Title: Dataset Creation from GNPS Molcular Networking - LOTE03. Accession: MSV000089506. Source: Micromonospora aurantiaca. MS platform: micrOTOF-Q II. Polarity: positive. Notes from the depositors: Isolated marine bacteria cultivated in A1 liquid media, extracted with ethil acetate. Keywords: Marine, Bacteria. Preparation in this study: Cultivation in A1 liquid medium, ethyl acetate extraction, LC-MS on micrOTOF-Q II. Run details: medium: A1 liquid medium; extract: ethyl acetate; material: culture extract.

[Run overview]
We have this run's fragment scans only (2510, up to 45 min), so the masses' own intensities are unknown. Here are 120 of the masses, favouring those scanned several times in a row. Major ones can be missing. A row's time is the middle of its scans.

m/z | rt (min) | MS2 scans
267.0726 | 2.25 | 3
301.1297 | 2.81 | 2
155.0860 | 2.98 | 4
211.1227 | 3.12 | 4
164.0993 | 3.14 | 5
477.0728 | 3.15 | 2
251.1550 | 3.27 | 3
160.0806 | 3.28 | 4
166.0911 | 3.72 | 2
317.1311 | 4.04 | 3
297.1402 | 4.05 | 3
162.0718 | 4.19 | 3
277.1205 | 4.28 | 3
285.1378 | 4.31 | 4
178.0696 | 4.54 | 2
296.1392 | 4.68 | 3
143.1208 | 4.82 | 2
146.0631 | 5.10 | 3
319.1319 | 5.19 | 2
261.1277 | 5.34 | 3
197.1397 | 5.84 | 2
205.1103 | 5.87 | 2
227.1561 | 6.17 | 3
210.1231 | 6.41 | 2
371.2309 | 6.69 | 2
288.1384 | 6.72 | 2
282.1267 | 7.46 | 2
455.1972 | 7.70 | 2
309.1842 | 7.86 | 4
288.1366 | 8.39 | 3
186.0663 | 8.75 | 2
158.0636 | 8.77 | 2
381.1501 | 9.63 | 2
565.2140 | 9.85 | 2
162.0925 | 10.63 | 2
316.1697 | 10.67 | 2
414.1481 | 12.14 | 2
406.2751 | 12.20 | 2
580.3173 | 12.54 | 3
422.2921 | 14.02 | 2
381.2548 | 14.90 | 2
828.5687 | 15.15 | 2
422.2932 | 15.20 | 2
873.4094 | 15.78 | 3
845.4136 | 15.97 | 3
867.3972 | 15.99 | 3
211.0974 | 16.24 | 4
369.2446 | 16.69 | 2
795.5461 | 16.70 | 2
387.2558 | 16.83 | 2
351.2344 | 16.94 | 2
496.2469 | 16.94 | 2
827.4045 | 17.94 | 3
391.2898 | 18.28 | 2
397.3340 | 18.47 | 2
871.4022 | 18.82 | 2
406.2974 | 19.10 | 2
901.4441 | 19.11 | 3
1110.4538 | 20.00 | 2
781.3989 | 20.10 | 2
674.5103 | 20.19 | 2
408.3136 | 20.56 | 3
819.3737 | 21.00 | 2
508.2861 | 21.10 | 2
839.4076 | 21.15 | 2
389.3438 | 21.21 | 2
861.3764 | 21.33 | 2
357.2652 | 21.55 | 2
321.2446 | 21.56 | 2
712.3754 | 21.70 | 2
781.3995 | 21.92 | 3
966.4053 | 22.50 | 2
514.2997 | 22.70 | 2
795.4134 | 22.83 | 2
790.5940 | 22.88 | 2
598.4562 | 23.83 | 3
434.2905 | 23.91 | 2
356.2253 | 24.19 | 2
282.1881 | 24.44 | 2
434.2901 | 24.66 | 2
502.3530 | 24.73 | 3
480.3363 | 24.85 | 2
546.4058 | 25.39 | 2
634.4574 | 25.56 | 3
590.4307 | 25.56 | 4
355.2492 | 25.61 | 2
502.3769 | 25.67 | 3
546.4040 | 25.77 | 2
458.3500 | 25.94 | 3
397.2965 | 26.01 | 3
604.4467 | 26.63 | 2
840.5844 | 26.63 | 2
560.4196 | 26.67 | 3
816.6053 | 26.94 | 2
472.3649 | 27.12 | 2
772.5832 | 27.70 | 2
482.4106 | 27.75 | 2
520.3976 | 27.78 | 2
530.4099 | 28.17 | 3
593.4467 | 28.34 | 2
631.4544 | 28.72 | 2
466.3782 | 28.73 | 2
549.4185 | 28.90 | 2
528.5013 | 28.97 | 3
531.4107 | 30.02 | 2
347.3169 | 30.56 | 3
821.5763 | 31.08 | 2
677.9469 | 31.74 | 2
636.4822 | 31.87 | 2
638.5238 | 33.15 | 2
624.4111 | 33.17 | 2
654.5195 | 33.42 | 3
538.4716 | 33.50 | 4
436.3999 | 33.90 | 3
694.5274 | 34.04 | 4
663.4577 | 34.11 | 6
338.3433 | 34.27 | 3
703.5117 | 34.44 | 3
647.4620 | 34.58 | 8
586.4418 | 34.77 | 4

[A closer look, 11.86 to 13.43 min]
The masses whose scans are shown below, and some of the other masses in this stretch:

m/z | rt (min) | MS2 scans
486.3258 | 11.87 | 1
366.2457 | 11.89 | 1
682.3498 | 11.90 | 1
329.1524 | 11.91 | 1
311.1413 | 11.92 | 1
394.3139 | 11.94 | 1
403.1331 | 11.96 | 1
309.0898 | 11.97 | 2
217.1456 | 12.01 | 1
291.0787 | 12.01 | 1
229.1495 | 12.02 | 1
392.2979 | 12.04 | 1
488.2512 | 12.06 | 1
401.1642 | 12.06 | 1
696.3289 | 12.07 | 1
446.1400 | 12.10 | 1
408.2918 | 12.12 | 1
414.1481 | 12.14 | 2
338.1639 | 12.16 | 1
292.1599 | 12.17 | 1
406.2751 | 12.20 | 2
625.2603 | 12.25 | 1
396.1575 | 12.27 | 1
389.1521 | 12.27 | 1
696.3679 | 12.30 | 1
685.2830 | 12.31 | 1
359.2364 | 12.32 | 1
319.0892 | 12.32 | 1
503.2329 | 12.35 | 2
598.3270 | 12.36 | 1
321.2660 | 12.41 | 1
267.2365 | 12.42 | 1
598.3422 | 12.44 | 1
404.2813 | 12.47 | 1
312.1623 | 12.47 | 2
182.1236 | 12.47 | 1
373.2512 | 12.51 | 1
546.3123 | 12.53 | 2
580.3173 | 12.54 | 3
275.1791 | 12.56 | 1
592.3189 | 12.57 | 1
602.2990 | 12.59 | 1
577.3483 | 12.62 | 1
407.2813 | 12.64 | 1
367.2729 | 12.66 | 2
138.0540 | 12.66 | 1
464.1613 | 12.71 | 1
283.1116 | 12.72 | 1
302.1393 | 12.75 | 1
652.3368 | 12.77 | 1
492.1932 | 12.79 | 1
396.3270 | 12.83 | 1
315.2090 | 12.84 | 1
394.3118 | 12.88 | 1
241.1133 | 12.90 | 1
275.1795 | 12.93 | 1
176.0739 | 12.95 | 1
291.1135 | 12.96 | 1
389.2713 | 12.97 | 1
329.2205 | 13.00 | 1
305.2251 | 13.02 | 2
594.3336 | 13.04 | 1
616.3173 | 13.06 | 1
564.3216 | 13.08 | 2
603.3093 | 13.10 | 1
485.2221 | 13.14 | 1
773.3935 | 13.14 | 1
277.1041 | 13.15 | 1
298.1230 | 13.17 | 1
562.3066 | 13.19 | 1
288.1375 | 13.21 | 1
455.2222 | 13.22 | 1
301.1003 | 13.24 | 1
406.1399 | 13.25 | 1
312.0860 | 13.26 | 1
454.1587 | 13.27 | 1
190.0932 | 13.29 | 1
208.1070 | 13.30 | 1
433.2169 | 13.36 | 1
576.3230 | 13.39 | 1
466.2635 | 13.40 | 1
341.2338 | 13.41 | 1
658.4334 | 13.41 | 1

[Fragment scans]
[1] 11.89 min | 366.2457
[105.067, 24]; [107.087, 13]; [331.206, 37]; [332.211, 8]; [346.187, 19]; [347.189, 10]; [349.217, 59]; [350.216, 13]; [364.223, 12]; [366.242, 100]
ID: Precursor loses NH3 to 349.217, H2O + NH3 to 331.206. Fragments with one fitting formula: 107.087 C8H11+.

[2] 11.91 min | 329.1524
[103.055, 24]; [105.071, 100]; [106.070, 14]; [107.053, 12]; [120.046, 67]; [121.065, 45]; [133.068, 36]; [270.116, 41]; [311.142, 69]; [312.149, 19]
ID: Precursor loses H2O to 311.142. Formula candidates: C15H25N2O4S+, score 0.24.

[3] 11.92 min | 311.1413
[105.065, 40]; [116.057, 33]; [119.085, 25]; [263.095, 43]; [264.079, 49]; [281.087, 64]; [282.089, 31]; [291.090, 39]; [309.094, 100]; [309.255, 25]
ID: Unknown.

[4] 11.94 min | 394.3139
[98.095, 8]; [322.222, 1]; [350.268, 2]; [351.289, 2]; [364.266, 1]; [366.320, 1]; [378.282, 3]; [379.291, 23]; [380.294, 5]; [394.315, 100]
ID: Best ion formula, uncertain: C27H40NO+. (p = 0.84).
Fragment ions: m/z 98.095 C6H12N+; m/z 364.266 C25H34NO+ loss of C2H6; m/z 366.320 C26H40N+ loss of CO; m/z 378.282 C26H36NO+ loss of CH4; m/z 394.315 C27H40NO+ precursor
Possible structures for C27H39NO [M+H]+ (probability): CC1CCC2C(C)C3C(CC4C5CCC6=CC(=O)C=CC6(C)C5CCC43C)N2C1 (in silico), p=16%; not listed, p=84%

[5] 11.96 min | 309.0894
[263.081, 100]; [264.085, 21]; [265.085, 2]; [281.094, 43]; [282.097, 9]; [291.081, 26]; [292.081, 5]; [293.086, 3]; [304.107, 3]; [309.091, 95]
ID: Likely Flazin, O=C(O)c1cc2c([nH]c3ccccc32)c(-c2ccc(CO)o2)n1 (C17H12N2O4, [M+H]+). (p = 0.74).
Fragment ions: m/z 263.081 C16H11N2O2+ loss of CH2O2; m/z 281.094 C16H13N2O3+ loss of CO
Possible structures for C17H12N2O4 [M+H]+ (probability): Flazin, O=C(O)c1cc2c([nH]c3ccccc32)c(-c2ccc(CO)o2)n1, p=74%; not listed, p=26%

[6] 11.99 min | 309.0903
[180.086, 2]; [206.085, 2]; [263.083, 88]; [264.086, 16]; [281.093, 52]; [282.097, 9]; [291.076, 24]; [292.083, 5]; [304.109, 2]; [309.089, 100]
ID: Likely Flazin, O=C(O)c1cc2c([nH]c3ccccc32)c(-c2ccc(CO)o2)n1 (C17H12N2O4, [M+H]+). (p = 0.74).
Fragment ions: m/z 263.083 C16H11N2O2+ loss of CH2O2; m/z 281.093 C16H13N2O3+ loss of CO; m/z 291.076 C17H11N2O3+ loss of H2O; m/z 309.089 C17H13N2O4+ precursor
Possible structures for C17H12N2O4 [M+H]+ (probability): Flazin, O=C(O)c1cc2c([nH]c3ccccc32)c(-c2ccc(CO)o2)n1, p=74%; not listed, p=26%

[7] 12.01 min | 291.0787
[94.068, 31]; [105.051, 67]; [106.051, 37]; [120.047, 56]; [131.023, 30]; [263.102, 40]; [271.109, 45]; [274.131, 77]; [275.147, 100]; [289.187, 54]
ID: Not annotated.

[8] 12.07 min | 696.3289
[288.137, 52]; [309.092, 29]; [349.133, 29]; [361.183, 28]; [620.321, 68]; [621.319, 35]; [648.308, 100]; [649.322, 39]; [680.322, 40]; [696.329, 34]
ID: Formula candidates: C34H50NO14+, score 0.09.

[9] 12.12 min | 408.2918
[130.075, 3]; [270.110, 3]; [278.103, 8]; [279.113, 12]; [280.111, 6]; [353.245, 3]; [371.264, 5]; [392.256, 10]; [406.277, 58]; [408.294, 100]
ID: Formula candidates: C27H38NO2+, score 0.86. Top candidate: [M+H]+ of C27H37NO2. Under C27H38NO2+: assigned product ions: 392.256 C26H34NO2+, 353.245 C24H33O2+.

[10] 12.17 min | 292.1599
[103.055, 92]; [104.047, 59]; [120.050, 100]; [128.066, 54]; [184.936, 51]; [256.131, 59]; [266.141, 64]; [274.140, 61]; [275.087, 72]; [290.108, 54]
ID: Not annotated.

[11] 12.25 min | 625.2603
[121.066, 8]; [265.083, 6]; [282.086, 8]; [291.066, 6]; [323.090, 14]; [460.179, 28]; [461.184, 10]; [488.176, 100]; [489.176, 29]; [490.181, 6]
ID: Ion C36H37N2O8+, likely [M+H]+ of C36H36N2O8; structure open. (p = 0.99).
Fragment ions: m/z 121.066 C8H9O+; m/z 291.066 C18H11O4+; m/z 460.179 C27H26NO6+; m/z 488.176 C28H26NO7+
Possible structures for C36H36N2O8 [M+H]+ (probability): Cannabisin D, COc1cc(C2c3cc(O)c(OC)cc3C=C(C(=O)NCCc3ccc(O)cc3)C2C(=O)NCCc2ccc(O)cc2)ccc1O, p=11%; COc1cc(C2c3cc(O)c(OC)cc3C(=CC(=O)NCCc3ccc(O)cc3)C2C(=O)NCCc2ccc(O)cc2)ccc1O, p=5%; Grossamide or its isomer, COc1cc(C2Oc3c(OC)cc(C=CC(=O)NCCc4ccc(O)cc4)cc3C2C(=O)NCCc2ccc(O)cc2)ccc1O, p=3%; COc1cc(C=C(C(=O)NCCc2ccc(O)cc2)C(=Cc2ccc(O)c(OC)c2)C(=O)NCCc2ccc(O)cc2)ccc1O, p=3%; not listed, p=78%

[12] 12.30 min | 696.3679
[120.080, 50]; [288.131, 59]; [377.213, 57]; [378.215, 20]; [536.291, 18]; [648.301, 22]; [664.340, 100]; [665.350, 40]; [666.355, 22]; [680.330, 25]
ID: Precursor loses CH2O to 666.355, CH4O to 664.340.

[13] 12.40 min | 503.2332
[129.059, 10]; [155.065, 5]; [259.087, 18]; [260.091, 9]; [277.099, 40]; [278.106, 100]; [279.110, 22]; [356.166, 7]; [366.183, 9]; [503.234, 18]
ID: Formula candidates: C25H35N4O5S+, score 0.13.

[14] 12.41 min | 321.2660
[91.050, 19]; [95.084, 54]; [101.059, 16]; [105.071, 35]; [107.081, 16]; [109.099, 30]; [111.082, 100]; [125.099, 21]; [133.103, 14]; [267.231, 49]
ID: Precursor loses 3 H2O to 267.231. Formula candidates: C17H37O5+, score 0.21.

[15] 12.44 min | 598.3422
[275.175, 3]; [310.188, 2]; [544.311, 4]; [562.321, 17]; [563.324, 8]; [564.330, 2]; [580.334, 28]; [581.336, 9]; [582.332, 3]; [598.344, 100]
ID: Precursor loses H2O to 580.334, 2 H2O to 562.321, 3 H2O to 544.311. Formula candidates: C34H48NO8+, score 0.64. Top candidate: [M+H]+ of C34H47NO8. Under C34H48NO8+: fragments: 580.334 C34H46NO7+, 562.321 C34H44NO6+, 544.311 C34H42NO5+, 310.188 C13H28NO7+.

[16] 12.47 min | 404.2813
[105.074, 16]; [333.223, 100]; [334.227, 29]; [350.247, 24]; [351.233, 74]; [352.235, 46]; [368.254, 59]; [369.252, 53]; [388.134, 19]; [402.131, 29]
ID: Best ion formula, uncertain: C24H38NO4+.

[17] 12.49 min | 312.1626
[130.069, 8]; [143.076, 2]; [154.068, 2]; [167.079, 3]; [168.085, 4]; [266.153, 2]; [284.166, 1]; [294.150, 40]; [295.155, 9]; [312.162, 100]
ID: Ion C19H22NO3+, likely [M+H]+ of C19H21NO3; structure open. (p = 0.75).
Fragment ions: m/z 266.153 C18H20NO+ loss of CH2O2; m/z 294.150 C19H20NO2+ loss of H2O; m/z 312.162 C19H22NO3+ precursor

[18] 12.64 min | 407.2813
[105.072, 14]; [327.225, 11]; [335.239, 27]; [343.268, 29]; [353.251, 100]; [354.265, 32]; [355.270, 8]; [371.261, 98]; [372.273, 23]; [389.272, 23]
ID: Ion C24H39O5+, likely [M+H]+ of C24H38O5; structure open. (p = 0.83).
Fragment ions: m/z 335.239 C24H31O+; m/z 353.251 C24H33O2+ loss of 3 H2O; m/z 371.261 C24H35O3+ loss of 2 H2O; m/z 389.272 C24H37O4+ loss of H2O

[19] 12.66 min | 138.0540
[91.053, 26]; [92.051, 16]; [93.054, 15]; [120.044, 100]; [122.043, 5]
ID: Best ion formula, uncertain: C7H8NO2+. (p = 0.54).
Fragment ions: m/z 92.051 C6H6N+ loss of CH2O2; m/z 120.044 C7H6NO+ loss of H2O

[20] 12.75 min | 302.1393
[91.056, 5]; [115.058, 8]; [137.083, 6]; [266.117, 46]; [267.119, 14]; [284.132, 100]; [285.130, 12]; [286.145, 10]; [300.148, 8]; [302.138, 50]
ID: Ion C17H20NO4+, likely [M+H]+ of C17H19NO4; structure open.

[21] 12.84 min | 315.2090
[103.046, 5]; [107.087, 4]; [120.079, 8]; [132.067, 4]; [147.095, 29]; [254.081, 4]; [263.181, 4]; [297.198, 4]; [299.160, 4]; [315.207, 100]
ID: Precursor loses H2O to 297.198. Fragments with one fitting formula: 107.087 C8H11+. Formula candidates: C17H32O3P+, score 0.19.

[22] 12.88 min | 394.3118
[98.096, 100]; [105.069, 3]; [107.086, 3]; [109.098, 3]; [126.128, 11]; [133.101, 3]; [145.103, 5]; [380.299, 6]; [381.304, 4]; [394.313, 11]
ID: Ion C27H40NO+, likely [M+H]+ of C27H39NO; structure open. (p = 0.79). Class: Steroids and steroid derivatives.
Fragment ions: m/z 98.096 C6H12N+; m/z 126.128 C8H16N+; m/z 145.103 C11H13+; m/z 380.299 C26H38NO+ loss of CH2; m/z 394.313 C27H40NO+ precursor

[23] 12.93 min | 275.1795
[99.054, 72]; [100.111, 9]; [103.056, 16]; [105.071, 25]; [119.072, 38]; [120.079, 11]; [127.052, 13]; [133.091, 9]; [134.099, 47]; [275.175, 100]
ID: Fragments with one fitting formula: 100.111 C6H14N+. Formula candidates: C13H27N2O2S+, score 0.17.

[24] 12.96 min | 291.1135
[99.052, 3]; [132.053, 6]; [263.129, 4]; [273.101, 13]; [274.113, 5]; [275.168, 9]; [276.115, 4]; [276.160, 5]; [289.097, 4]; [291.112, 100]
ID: Precursor loses H2O to 273.101.

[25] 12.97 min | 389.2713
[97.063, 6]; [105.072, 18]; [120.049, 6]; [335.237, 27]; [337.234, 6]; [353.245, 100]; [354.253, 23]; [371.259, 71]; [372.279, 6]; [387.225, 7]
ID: Ion C24H37O4+, likely [M+H]+ of C24H36O4; structure open. (p = 0.74). Class: Steroids and steroid derivatives.
Fragment ions: m/z 335.237 C24H31O+ loss of 3 H2O; m/z 337.234 C20H33O4+ loss of C4H4; m/z 353.245 C24H33O2+ loss of 2 H2O; m/z 371.259 C24H35O3+ loss of H2O

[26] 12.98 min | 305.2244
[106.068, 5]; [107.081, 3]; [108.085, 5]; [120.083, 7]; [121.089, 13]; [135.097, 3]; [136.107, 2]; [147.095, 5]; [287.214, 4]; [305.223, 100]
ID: Precursor loses H2O to 287.214.

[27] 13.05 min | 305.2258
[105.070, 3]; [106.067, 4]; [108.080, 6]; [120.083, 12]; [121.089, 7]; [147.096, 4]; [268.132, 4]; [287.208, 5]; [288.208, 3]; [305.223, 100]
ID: Formula candidates: C15H33N2O2S+, score 0.14.

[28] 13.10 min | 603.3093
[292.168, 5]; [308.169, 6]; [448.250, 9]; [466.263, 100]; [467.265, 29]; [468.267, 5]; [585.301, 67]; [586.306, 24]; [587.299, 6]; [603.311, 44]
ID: Precursor loses H2O to 585.301. Formula candidates: C35H43N2O7+, score 0.20; C28H47N2O12+, score 0.09.

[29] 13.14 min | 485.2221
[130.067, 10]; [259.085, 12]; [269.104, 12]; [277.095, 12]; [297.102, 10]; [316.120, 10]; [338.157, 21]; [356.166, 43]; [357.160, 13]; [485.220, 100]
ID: Formula candidates: C25H33N4O4S+, score 0.09.

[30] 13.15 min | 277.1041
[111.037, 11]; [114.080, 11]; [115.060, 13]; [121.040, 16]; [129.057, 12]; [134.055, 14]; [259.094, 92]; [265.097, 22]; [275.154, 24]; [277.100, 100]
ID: Precursor loses H2O to 259.094.

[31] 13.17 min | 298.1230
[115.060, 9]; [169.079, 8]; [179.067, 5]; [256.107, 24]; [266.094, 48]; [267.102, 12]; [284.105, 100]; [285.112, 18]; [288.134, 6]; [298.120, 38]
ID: Precursor loses CH4O to 266.094. Formula candidates: C13H20N3O3S+, score 0.23.

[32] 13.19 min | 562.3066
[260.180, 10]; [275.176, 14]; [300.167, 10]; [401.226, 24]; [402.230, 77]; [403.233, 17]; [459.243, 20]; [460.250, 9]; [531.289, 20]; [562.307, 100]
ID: Formula candidates: C27H48NO9S+, score 0.18.

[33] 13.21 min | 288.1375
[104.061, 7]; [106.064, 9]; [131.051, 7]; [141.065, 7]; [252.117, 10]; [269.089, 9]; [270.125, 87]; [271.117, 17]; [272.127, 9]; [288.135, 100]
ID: Precursor loses H2O to 270.125, 2 H2O to 252.117. Formula candidates: C12H22N3O3S+, score 0.14.

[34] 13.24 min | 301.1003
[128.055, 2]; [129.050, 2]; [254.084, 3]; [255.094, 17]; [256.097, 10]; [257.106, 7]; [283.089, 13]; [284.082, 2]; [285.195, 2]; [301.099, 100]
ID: Best ion formula, uncertain: C16H14FN2O3+. (p = 0.58). Class: Indoles and derivatives.
Fragment ions: m/z 254.084 C15H12NO3+ loss of CH2FN; m/z 255.094 C15H12FN2O+ loss of CH2O2; m/z 256.097 C15H14NO3+ loss of CFN; m/z 257.106 C15H14FN2O+ loss of CO2; m/z 283.089 C16H12FN2O2+ loss of H2O; m/z 301.099 C16H14FN2O3+ precursor
Possible structures for C16H13FN2O3 [M+H]+ (probability): Cc1[nH]c(C=C2C(=O)Nc3ccc(F)cc32)c(C)c1C(=O)O, p=38%; not listed, p=62%

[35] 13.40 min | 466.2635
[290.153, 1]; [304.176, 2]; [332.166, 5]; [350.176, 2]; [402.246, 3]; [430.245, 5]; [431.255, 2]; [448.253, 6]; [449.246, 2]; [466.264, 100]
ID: Precursor loses H2O to 448.253, 2 H2O to 430.245, CH2O2 + H2O to 402.246.

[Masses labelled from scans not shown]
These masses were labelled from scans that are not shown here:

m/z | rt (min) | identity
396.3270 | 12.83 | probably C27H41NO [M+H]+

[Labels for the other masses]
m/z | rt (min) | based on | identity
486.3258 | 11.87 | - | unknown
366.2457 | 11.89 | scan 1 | unknown
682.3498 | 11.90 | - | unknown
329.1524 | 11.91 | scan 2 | unknown
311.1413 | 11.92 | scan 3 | unknown
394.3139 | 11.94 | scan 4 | tentatively C27H40NO+
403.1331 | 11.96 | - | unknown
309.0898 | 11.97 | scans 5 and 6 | likely Flazin, C17H12N2O4 [M+H]+
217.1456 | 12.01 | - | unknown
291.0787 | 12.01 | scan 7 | unknown
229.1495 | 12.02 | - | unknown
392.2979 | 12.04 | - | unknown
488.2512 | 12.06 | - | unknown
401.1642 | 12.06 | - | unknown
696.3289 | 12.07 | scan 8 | unknown
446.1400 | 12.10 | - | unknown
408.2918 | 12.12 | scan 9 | unknown
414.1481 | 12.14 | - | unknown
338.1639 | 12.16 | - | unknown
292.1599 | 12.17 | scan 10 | unknown
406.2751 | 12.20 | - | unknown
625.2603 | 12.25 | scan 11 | probably C36H36N2O8 [M+H]+
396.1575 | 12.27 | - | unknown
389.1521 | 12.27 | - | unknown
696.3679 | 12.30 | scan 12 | unknown
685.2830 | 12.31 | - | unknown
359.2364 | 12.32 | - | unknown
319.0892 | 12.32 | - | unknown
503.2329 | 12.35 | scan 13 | unknown
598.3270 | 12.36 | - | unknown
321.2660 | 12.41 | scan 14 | unknown
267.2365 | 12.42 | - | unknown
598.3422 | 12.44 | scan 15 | unknown
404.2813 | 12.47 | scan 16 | tentatively C24H38NO4+
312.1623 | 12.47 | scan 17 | probably C19H21NO3 [M+H]+
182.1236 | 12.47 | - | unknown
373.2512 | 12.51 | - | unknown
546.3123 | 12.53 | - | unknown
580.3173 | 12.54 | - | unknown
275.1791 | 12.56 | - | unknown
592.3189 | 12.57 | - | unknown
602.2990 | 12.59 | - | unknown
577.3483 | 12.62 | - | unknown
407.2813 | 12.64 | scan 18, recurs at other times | probably C24H38O5 [M+H]+ (perhaps background, or a peak's tail)
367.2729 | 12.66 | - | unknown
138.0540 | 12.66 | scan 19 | tentatively C7H8NO2+
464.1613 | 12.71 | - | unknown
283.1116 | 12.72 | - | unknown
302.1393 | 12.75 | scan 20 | probably C17H19NO4 [M+H]+
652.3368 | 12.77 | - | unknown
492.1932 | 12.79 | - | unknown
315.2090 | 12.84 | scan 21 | unknown
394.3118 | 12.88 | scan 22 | probably C27H39NO [M+H]+
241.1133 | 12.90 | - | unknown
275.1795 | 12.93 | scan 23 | unknown
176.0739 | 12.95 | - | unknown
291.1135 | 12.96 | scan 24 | unknown
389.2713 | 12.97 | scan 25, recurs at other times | probably C24H36O4 [M+H]+ (perhaps background, or a peak's tail)
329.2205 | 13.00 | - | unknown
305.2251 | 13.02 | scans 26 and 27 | unknown
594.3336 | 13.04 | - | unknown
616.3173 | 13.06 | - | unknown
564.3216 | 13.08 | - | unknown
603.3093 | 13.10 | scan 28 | unknown
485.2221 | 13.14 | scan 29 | unknown
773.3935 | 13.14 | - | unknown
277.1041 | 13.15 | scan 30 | unknown
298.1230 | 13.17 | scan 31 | unknown
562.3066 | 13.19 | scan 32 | unknown
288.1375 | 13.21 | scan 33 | unknown
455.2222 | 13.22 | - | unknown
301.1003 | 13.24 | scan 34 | tentatively C16H14FN2O3+
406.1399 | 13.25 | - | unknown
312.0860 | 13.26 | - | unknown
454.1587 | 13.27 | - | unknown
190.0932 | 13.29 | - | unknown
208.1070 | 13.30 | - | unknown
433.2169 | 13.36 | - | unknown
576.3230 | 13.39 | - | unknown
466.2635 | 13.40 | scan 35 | unknown
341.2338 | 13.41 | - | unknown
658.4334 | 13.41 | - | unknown